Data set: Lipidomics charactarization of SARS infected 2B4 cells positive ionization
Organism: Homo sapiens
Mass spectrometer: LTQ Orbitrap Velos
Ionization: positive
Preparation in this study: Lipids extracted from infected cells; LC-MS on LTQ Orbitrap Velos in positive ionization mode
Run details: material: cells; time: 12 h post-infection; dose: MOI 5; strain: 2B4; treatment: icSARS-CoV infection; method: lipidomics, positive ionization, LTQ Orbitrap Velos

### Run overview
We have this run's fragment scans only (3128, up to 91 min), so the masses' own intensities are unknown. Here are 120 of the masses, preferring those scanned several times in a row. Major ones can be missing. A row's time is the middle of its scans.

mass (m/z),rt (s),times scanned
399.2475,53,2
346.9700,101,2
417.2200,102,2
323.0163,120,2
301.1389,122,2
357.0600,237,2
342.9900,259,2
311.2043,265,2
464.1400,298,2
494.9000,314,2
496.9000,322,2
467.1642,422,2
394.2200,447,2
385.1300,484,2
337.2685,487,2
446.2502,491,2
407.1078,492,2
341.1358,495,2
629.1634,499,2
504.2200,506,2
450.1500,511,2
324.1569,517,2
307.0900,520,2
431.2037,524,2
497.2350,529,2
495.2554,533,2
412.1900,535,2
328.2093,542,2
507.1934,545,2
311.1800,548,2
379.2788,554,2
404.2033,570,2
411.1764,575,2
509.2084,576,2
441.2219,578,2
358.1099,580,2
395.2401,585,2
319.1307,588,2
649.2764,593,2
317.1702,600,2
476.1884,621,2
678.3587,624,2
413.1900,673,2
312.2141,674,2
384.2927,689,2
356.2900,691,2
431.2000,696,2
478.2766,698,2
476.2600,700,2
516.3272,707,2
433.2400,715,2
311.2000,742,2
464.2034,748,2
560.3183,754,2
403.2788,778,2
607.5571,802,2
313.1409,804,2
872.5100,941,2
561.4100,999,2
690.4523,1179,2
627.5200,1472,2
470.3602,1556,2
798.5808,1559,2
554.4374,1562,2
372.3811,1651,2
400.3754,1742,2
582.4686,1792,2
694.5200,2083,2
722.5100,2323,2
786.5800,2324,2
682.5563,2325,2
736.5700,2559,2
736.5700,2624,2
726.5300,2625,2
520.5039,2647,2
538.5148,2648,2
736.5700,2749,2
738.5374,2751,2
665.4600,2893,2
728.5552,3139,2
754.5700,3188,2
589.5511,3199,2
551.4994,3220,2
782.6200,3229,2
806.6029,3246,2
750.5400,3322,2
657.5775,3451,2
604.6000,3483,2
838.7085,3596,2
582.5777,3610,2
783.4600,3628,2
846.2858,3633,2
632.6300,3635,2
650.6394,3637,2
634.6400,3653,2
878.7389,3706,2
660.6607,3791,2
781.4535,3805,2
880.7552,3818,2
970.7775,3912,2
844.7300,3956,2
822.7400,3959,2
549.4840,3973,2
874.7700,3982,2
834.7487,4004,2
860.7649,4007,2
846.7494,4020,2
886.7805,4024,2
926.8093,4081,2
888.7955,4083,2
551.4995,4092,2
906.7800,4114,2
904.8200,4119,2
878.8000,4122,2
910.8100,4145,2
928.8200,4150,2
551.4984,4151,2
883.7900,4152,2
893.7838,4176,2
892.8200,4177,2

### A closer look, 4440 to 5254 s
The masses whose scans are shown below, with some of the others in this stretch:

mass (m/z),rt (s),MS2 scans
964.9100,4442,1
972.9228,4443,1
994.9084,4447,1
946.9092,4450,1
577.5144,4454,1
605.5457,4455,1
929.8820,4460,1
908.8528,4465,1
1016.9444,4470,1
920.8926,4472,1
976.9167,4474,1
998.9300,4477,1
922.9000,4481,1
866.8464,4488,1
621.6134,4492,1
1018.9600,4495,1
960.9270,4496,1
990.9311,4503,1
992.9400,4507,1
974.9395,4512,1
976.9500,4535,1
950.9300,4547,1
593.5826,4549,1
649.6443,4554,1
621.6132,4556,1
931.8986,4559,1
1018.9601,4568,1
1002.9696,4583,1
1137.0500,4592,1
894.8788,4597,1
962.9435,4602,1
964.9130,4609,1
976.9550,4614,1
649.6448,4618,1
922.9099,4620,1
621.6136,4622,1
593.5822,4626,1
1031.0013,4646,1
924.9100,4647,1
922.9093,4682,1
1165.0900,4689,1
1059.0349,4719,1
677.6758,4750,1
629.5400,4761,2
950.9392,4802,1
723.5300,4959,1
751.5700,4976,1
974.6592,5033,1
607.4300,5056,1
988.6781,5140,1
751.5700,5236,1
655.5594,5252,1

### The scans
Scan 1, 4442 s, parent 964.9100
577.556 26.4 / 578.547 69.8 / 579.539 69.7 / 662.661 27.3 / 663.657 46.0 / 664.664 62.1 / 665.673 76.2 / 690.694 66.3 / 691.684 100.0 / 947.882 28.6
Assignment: Ion formula probably C61H120NO6+. What was isolated is the M+2 isotope of that ion.

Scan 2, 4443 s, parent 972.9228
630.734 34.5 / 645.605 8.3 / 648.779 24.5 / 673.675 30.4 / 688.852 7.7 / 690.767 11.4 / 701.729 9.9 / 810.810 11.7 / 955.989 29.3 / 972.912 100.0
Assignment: Ion formula probably C63H122NO5+. This scan alone may not settle the call.

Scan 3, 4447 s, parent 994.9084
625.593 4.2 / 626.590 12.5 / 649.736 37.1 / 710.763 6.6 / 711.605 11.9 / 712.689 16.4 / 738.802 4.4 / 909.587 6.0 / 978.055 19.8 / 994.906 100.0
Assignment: Ion formula probably C63H121NNaO5+. This ion alone may not settle the call.

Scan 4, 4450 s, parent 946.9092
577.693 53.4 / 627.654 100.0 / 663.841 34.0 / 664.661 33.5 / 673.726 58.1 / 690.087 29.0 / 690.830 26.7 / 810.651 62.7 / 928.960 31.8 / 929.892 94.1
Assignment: Ion formula probably C61H120NO5+.

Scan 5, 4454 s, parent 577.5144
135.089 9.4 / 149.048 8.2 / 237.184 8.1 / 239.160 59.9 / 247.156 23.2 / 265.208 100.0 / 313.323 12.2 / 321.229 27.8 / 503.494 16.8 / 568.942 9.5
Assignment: Ion formula C37H69O4+; adduct and structure open. This scan alone may not settle the call.

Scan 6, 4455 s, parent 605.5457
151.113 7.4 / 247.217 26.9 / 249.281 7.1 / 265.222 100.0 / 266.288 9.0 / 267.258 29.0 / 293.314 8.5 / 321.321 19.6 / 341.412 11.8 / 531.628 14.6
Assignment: Ion formula C39H73O4+; adduct and structure open. This scan alone may not settle the call.

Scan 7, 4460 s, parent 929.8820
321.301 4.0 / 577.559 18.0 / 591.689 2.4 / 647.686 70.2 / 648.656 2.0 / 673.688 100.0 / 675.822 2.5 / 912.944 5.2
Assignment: Ion formula probably C61H117O5+. This scan alone may not settle the call.

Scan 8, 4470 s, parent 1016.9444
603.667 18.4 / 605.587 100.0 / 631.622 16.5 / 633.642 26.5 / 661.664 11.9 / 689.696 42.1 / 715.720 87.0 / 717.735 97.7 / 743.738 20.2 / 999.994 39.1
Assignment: Ion formula probably C65H124NO6+. What was isolated is the M+2 isotope of that ion.

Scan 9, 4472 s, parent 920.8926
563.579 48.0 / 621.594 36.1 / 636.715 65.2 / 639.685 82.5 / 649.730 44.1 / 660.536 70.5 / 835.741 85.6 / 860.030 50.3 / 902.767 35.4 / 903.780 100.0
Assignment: Ion formula probably C59H118NO5+. This scan alone may not settle the call.

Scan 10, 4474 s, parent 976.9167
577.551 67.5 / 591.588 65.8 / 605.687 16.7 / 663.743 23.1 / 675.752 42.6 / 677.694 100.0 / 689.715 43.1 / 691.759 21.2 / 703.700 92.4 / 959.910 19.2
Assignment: Ion formula probably C62H122NO6+. This scan alone may not settle the call.

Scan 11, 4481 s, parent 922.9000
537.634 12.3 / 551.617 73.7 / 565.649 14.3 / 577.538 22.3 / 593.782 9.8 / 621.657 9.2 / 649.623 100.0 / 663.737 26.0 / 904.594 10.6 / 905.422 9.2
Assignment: Ion formula probably C59H118NO5+. What was isolated is the M+2 isotope of that ion.

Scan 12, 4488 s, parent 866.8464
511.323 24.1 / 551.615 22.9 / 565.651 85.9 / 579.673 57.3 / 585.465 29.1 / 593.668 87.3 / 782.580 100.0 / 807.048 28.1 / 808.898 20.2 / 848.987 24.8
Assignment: Ion formula probably C55H112NO5+. This scan alone may not settle the call.

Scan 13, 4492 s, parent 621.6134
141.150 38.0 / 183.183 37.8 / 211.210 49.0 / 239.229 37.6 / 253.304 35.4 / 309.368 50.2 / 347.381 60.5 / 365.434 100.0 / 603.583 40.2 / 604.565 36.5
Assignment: Unassigned.

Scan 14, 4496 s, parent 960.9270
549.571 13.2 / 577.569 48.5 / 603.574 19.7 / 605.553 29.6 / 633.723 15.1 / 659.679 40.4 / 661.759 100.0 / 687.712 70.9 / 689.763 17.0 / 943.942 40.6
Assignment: Ion formula probably C62H122NO5+. This scan alone may not settle the call.

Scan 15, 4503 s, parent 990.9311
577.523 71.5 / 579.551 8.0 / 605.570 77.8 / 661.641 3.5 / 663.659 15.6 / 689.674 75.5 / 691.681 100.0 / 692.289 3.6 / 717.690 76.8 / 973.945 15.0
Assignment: Ion formula probably C63H124NO6+. (p = 0.89). Class: Glycerolipids. This scan alone may not settle the call.
Fragment ions: 663.659 C44H87O3+; 689.674 C46H89O3+

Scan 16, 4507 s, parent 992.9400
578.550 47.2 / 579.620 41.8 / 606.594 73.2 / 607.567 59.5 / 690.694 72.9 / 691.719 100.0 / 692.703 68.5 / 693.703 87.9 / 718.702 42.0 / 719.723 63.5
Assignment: Ion formula probably C63H124NO6+. What was isolated is the M+2 isotope of that ion.

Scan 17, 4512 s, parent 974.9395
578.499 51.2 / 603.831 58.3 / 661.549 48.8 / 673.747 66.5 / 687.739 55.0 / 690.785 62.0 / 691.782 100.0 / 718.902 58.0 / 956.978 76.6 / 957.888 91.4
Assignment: Ion formula probably C63H124NO5+. This scan alone may not settle the call.

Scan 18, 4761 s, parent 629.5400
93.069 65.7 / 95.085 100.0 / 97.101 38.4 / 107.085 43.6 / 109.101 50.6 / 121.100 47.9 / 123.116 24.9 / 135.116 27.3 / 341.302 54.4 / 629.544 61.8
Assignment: Fragments with one fitting formula: 135.116 C10H15+, 123.116 C9H15+, 121.100 C9H13+, 109.101 C8H13+, 107.085 C8H11+, 97.101 C7H13+, 95.085 C7H11+, 93.069 C7H9+. Ranked ion formulas (unconfirmed): C36H73N2O6+ 0.28.

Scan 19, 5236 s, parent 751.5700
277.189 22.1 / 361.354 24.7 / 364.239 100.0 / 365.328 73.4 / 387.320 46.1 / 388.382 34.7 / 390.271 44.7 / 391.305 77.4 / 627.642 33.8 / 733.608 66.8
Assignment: Ranked ion formulas (unconfirmed): C43H80N2O6P+ 0.19.

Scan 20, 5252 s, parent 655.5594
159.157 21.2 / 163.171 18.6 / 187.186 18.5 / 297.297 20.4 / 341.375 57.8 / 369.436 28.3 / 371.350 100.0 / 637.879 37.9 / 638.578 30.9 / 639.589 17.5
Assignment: No annotation.

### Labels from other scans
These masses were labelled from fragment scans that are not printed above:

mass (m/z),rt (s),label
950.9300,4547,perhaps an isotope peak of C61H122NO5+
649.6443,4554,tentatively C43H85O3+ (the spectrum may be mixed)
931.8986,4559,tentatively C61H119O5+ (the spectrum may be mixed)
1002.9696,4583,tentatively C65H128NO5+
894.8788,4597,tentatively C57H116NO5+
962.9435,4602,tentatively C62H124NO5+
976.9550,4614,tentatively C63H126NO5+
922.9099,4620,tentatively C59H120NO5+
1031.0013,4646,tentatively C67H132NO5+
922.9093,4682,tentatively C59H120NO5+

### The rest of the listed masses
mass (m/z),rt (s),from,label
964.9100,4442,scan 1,perhaps an isotope peak of C61H120NO6+
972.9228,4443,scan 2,tentatively C63H122NO5+
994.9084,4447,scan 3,tentatively C63H121NNaO5+
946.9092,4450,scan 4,tentatively C61H120NO5+
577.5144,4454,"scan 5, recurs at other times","probably C37H69O4+ (perhaps background, or a peak's tail)"
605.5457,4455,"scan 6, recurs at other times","probably C39H73O4+ (perhaps background, or a peak's tail)"
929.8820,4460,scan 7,tentatively C61H117O5+
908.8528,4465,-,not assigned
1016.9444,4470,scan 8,perhaps an isotope peak of C65H124NO6+
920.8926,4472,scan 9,tentatively C59H118NO5+
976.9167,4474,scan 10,tentatively C62H122NO6+
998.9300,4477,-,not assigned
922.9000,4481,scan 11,perhaps an isotope peak of C59H118NO5+
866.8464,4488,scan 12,tentatively C55H112NO5+
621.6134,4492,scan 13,not assigned
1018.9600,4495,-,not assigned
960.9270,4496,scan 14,tentatively C62H122NO5+
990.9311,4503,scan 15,tentatively C63H124NO6+
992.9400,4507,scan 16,perhaps an isotope peak of C63H124NO6+
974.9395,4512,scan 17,tentatively C63H124NO5+
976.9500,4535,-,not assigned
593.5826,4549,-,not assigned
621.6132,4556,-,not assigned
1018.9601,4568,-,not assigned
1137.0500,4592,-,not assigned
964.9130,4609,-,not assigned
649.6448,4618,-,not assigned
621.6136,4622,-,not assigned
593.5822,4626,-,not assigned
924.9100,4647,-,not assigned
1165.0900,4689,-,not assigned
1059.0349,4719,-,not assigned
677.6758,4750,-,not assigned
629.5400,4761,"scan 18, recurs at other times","not assigned (perhaps background, or a peak's tail)"
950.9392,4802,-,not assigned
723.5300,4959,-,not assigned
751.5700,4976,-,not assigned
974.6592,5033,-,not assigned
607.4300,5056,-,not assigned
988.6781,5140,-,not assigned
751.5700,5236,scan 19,not assigned
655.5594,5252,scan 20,not assigned